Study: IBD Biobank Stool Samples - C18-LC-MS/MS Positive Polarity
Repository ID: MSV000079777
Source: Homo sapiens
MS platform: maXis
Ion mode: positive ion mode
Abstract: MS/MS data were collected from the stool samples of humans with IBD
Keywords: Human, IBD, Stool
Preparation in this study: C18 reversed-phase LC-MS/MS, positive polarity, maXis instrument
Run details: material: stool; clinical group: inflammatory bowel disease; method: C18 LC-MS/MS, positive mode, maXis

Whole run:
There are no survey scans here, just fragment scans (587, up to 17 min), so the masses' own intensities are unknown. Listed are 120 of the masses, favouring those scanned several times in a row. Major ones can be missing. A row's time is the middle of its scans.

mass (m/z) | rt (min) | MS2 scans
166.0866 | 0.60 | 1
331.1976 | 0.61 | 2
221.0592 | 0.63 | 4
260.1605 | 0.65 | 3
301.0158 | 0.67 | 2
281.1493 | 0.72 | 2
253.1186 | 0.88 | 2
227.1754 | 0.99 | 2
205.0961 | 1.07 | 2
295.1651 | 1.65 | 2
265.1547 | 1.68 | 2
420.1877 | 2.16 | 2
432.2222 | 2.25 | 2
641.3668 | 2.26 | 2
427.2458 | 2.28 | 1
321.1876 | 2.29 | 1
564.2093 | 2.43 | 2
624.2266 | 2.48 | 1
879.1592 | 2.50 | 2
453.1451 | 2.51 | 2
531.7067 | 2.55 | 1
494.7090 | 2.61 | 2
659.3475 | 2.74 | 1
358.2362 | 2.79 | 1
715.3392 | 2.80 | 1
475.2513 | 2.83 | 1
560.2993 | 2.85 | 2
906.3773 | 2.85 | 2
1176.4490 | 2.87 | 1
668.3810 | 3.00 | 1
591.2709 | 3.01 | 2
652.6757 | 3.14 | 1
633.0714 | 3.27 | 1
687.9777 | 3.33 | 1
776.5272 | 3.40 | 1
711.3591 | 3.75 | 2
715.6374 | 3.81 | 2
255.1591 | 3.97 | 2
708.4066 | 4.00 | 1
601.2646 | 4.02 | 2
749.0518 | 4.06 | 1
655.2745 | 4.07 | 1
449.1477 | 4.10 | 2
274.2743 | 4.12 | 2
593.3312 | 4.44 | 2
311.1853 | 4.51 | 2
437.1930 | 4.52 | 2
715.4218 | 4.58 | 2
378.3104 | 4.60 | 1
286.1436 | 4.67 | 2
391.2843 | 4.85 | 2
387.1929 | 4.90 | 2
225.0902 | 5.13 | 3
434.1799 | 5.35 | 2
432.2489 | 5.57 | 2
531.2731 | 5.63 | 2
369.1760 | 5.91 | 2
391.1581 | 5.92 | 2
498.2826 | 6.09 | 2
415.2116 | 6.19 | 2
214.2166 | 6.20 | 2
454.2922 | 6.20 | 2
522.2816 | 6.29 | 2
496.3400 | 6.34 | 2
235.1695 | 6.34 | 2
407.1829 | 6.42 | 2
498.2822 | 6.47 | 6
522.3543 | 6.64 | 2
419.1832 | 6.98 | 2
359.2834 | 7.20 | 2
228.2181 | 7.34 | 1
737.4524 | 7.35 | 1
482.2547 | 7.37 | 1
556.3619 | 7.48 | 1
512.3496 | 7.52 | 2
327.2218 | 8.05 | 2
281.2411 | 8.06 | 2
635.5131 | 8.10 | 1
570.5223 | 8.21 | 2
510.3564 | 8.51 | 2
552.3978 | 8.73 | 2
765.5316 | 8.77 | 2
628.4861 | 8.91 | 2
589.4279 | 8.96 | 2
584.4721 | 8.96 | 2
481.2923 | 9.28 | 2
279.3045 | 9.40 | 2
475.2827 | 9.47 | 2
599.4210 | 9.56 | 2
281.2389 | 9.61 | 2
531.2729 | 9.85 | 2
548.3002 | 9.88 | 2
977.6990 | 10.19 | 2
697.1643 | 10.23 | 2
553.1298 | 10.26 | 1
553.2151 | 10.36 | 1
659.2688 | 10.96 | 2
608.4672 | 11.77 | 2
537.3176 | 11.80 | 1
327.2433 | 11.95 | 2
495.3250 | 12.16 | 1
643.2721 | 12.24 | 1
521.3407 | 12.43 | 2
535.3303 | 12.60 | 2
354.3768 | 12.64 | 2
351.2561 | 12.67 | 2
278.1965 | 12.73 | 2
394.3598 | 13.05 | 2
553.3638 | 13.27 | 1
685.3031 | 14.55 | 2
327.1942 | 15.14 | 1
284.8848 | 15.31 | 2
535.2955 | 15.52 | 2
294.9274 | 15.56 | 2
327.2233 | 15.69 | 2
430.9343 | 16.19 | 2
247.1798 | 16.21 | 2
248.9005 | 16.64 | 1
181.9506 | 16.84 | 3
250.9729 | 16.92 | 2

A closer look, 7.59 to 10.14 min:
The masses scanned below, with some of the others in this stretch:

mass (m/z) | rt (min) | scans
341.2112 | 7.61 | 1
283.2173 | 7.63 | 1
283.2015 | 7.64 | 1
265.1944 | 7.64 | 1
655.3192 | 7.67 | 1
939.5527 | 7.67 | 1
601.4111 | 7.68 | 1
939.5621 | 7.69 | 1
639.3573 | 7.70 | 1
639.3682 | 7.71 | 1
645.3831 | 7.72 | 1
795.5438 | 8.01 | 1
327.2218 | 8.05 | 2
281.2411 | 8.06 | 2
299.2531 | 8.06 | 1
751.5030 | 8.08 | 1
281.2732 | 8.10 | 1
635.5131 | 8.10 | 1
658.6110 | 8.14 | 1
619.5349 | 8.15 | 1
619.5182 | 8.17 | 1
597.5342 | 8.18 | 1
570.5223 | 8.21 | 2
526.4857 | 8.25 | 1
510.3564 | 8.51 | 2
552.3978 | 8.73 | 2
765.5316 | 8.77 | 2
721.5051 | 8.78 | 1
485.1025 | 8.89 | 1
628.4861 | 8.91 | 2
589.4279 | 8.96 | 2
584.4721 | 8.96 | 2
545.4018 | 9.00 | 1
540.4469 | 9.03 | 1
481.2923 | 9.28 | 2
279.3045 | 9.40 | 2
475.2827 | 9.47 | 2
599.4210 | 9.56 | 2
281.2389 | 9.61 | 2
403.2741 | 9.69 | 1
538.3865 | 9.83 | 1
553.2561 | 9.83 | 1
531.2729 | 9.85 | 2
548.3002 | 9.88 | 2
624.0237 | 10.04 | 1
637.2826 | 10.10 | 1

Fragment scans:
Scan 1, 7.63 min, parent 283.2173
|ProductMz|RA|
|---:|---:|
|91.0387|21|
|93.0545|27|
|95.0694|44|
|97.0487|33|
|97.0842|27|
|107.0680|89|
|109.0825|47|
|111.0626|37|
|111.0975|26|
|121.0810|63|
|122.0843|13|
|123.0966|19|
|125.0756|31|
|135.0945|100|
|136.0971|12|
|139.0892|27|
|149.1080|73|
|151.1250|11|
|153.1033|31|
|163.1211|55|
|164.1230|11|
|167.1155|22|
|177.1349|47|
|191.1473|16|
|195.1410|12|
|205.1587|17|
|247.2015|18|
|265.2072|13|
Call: Losses from the precursor: H2O to 265.2072.

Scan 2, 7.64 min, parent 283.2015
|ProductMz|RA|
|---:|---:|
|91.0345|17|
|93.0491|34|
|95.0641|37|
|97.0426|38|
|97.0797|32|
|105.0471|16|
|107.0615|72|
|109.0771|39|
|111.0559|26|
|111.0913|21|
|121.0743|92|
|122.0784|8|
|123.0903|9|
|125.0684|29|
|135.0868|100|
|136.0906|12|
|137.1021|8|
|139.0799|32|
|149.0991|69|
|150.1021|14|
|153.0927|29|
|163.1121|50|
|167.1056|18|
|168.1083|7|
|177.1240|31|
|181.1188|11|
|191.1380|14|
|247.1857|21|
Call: By mass alone: 163.1121 C11H15O+, 111.0913 C6H11N2+, 111.0559 C5H7N2O+.

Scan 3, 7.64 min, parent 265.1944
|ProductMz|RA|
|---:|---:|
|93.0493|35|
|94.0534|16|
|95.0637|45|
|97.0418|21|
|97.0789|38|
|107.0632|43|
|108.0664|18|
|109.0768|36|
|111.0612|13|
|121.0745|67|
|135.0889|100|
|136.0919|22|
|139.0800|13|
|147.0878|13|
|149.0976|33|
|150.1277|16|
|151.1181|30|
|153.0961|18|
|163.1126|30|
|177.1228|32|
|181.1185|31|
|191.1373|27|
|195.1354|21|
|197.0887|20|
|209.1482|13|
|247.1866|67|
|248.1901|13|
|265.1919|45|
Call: Unassigned.

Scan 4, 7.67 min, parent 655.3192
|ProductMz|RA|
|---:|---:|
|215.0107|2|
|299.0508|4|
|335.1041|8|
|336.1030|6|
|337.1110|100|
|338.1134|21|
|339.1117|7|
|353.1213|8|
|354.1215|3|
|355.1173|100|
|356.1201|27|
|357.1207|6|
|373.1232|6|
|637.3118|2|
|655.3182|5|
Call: Tentative formulas, best first: C35H47N2O10+, score 0.11; C33H48N2NaO10+, score 0.09.

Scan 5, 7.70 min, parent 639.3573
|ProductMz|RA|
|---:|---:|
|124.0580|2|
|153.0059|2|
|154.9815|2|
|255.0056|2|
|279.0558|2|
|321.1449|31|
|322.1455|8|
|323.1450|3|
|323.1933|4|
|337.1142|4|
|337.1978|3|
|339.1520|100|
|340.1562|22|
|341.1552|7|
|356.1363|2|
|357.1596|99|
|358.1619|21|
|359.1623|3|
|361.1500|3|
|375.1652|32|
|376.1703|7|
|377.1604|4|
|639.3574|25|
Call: Ion formula probably C35H48FN4O6+. Confidence 0.65.
Candidates for C35H47FN4O6 [M+H]+, with the chance of each:
- CC(CC1CCCCC1)C(=O)N1CCC(O)(Cn2cc(C(=O)N3CCN(C(=O)O)CC3)c(-c3ccccc3F)cc2=O)C(C)(C)C1 0.16
- other 0.84
Peak formulas, by exact mass:
- 341.1552 = C21H22FO3+
- 639.3574 = C35H48FN4O6+ precursor

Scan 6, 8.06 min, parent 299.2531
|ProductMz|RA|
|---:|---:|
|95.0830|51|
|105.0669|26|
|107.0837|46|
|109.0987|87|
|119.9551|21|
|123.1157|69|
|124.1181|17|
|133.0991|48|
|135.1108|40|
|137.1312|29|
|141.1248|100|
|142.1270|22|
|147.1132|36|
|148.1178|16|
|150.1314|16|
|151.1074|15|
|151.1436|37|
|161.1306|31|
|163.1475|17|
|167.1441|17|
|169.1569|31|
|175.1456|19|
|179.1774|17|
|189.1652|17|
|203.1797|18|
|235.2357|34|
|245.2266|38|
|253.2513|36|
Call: Losses from the precursor: CH2O2 + H2O to 235.2357.

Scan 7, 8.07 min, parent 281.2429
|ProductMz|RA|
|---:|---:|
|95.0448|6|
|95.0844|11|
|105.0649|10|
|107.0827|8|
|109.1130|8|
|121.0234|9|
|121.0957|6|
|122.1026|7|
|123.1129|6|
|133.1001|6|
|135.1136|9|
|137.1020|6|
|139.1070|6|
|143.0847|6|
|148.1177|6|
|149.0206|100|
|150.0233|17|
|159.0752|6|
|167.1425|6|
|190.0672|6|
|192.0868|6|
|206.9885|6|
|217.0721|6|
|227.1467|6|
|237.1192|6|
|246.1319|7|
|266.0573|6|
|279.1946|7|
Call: By mass alone: 121.0957 C4H13N2O2+.

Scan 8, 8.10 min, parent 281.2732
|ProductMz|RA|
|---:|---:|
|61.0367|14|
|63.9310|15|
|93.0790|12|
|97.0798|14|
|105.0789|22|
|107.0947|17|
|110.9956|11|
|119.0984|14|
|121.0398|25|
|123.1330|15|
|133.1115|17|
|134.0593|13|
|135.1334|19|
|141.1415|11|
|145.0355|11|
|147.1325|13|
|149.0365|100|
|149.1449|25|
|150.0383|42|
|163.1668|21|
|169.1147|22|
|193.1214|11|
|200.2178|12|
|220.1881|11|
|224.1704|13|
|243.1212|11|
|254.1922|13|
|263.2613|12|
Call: Losses from the precursor: H2O to 263.2613.

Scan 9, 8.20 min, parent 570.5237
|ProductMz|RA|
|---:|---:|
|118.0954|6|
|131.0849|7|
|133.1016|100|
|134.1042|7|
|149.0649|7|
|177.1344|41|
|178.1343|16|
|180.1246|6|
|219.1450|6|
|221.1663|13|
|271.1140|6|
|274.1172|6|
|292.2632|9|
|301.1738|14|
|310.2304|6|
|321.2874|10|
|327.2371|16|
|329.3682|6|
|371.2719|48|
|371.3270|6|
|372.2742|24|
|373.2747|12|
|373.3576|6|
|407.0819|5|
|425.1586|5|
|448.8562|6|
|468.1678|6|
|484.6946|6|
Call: Ion formula probably C38H68NO2+. Some main peaks are unassigned, so the spectrum may be mixed.

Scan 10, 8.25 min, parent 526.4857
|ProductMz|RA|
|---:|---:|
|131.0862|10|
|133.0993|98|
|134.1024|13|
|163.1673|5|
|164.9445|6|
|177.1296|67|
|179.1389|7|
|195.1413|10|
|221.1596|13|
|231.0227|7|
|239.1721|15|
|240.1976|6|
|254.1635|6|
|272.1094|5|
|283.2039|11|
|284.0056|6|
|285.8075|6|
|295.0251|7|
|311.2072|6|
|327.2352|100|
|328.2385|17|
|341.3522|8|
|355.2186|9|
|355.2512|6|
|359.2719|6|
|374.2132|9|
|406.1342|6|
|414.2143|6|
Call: By mass alone: 131.0862 C10H11+.

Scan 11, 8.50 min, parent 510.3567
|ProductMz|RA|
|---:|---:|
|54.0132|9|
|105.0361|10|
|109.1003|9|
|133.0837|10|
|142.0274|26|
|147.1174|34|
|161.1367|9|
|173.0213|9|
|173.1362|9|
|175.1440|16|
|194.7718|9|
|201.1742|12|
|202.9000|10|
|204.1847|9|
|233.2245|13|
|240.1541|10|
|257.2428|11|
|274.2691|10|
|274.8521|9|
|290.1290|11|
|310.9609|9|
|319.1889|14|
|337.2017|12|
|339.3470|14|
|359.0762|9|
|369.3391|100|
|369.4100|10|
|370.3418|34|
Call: Losses from the precursor: C2H8NO4P to 369.3391. By mass alone: 147.1174 C11H15+, 109.1003 C8H13+.

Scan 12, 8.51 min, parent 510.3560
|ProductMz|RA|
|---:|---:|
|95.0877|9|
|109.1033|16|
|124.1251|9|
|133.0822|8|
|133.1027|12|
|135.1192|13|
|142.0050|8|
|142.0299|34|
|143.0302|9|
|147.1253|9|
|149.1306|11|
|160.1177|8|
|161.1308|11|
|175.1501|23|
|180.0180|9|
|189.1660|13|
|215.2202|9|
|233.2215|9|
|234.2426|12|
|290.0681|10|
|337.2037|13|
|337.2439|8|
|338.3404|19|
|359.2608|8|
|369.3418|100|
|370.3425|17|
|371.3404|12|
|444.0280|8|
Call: Ion formula probably C25H53NO7P+.

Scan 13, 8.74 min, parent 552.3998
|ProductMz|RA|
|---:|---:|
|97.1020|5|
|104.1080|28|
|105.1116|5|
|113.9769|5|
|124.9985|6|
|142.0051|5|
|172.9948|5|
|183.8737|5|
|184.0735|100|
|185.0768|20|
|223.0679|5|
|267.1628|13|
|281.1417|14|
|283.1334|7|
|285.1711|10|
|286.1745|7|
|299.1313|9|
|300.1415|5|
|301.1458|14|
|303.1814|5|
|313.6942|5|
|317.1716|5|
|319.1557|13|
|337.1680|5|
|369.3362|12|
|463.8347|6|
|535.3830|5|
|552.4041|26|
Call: LPC 20:0, C28H58NO7P, [M+H]+; lysophosphatidylcholine by its class-specific fragments. The spectrum gives chain length, not branching or attachment site.
Peak formulas, by exact mass:
- 97.1020 = C7H13+
- 124.9985 = C2H6O4P+
- 184.0735 = C5H15NO4P+
- 317.1716 = C12H30O7P+
- 369.3362 = C23H45O3+ loss of C5H14NO4P
- 552.4041 = C28H59NO7P+ precursor

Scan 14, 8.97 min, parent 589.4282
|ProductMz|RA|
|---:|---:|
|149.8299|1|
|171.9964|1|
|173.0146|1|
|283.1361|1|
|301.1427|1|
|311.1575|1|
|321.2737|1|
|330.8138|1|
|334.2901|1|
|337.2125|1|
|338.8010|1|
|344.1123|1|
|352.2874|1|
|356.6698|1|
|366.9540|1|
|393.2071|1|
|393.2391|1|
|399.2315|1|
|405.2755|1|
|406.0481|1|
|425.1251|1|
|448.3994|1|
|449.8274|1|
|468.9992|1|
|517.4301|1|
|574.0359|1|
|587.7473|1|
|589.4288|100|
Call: Ion formula probably C30H62NaO9+. Another ion of the same compound would help confirm this.

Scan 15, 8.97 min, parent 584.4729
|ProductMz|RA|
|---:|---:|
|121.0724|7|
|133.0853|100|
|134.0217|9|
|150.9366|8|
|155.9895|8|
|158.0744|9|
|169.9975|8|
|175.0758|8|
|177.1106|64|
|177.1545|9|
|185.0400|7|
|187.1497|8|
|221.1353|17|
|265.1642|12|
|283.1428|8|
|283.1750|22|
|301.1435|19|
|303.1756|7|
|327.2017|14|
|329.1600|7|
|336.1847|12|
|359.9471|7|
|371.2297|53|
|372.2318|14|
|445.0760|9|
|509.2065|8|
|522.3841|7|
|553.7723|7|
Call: Tentatively CCCCCCCCCCCCCCOCCOCCOCCOCCOCCOCCOCCOCCO or a related isomer (C30H62O9, [M+NH4]+). Confidence 0.68.
Peak formulas, by exact mass:
- 133.0853 = C6H13O3+
- 175.0758 = C11H11O2+
- 177.1106 = C8H17O4+
- 265.1642 = C12H25O6+
- 283.1750 = C12H27O7+
- 327.2017 = C14H31O8+

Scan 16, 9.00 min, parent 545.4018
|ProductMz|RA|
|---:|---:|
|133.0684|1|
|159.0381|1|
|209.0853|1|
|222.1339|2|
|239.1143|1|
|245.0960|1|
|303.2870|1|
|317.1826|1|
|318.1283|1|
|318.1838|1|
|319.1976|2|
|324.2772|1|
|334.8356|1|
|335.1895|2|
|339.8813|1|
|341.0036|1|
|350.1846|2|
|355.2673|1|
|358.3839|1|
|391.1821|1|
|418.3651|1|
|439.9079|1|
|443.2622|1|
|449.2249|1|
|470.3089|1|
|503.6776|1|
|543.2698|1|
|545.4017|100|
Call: Ion formula probably C28H58NaO8+. Another ion of the same compound would help confirm this.

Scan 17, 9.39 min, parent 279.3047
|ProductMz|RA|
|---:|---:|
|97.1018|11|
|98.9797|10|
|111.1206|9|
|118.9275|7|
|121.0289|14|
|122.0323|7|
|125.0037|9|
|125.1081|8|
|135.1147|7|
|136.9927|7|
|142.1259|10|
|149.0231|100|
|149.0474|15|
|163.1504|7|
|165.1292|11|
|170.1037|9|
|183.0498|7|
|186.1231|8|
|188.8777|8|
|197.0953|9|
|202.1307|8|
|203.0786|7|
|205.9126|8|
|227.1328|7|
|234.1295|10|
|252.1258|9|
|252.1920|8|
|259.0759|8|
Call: By mass alone: 97.1018 C7H13+.

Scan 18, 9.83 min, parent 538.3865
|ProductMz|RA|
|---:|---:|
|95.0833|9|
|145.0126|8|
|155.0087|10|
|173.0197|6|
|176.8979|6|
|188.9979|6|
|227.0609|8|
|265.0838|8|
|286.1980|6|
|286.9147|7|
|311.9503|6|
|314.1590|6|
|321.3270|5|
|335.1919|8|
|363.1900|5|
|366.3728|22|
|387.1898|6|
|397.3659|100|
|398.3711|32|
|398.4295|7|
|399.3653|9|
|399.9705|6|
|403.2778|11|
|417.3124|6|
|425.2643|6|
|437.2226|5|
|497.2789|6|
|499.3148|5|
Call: LPE 22:0, C27H56NO7P, [M+H]+; lysophosphatidylethanolamine by its class-specific fragments. The spectrum gives chain length, not branching or attachment site.
Peak formulas, by exact mass:
- 155.0087 = C3H8O5P+
- 173.0197 = C3H10O6P+
- 366.3728 = C24H48NO+ loss of C3H9O6P
- 397.3659 = C25H49O3+ loss of C2H8NO4P
- 417.3124 = C23H46O4P+ loss of C4H11NO3
- 425.2643 = C20H42O7P+ loss of C7H15N

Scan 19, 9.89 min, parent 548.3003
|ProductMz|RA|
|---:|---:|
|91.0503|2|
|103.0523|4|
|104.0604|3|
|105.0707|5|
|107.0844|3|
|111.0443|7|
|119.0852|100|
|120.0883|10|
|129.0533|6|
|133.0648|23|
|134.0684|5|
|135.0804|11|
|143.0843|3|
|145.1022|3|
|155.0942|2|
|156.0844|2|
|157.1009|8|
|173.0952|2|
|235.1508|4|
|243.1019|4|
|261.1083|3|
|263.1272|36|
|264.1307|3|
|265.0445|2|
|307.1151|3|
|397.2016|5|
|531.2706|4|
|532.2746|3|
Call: By mass alone: 157.1009 C12H13+, 119.0852 C9H11+, 111.0443 C6H7O2+, 105.0707 C8H9+.

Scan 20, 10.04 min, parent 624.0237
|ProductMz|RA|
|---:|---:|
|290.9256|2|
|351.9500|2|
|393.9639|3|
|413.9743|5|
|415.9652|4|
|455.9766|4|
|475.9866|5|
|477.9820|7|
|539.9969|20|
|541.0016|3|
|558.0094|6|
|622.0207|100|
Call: Reads as inorganic or metal-containing ion. Confidence 0.80.

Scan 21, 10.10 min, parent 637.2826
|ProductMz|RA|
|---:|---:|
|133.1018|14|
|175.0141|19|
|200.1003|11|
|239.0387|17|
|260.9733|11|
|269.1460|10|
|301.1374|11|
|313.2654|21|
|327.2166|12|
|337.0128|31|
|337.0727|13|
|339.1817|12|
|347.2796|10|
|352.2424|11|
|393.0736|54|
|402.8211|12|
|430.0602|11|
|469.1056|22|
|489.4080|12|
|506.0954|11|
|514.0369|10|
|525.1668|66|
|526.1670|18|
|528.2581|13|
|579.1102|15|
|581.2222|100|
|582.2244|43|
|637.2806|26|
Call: Losses from the precursor: C4H8 to 581.2222. By mass alone: 133.1018 C10H13+.

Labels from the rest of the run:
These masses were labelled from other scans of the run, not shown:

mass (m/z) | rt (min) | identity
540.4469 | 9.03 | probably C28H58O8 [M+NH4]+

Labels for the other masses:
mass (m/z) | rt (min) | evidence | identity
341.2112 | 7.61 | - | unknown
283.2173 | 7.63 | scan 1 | unknown
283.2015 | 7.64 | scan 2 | unknown
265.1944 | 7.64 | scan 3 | unknown
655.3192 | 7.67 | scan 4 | unknown
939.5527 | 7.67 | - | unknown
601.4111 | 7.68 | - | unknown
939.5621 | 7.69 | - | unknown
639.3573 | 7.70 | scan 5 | tentatively C35H48FN4O6+
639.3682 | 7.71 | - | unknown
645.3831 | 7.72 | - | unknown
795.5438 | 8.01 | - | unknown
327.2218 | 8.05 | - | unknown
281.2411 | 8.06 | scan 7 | unknown
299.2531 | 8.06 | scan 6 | unknown
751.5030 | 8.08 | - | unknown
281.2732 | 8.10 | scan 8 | unknown
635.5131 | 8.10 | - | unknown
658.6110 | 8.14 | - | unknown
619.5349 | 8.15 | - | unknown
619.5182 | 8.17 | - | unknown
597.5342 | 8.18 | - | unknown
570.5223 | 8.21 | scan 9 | tentatively C38H68NO2+ (the spectrum may be mixed)
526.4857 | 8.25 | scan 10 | unknown
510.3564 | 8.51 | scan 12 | tentatively C25H53NO7P+
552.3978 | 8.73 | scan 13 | LPC 20:0, C28H58NO7P [M+H]+
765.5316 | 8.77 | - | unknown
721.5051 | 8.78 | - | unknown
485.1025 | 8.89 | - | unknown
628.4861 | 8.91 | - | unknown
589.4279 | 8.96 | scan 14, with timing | probably [M+Na]+ of the molecule that gives 584.4721 (tentatively CCCCCCCCCCCCCCOCCOCCOCCOCCOCCOCCOCCOCCO or an isomer), usually a lab contaminant
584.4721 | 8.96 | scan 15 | tentatively CCCCCCCCCCCCCCOCCOCCOCCOCCOCCOCCOCCOCCO or an isomer, C30H62O9 [M+NH4]+, usually a lab contaminant
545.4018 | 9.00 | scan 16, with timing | probably [M+Na]+ of the molecule that gives 540.4469 (C28H58O8)
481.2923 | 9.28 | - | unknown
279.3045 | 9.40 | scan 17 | unknown
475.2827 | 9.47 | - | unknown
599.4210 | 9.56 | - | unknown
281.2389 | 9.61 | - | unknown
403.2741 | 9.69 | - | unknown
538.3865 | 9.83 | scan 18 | LPE 22:0, C27H56NO7P [M+H]+
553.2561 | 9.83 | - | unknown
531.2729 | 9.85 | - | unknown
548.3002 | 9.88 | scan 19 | unknown
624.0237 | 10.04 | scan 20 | probably an inorganic or metal-containing ion
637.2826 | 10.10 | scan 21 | unknown

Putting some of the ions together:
- At 8.96 min, 2 masses probably come from one molecule, tentatively CCCCCCCCCCCCCCOCCOCCOCCOCCOCCOCCOCCOCCO or an isomer (C30H62O9), usually a lab contaminant: 584.4721 [M+NH4]+ and 589.4279 [M+Na]+.
- At 9.03 min, 2 masses probably come from one molecule, C28H58O8: 540.4469 [M+NH4]+ and 545.4018 [M+Na]+.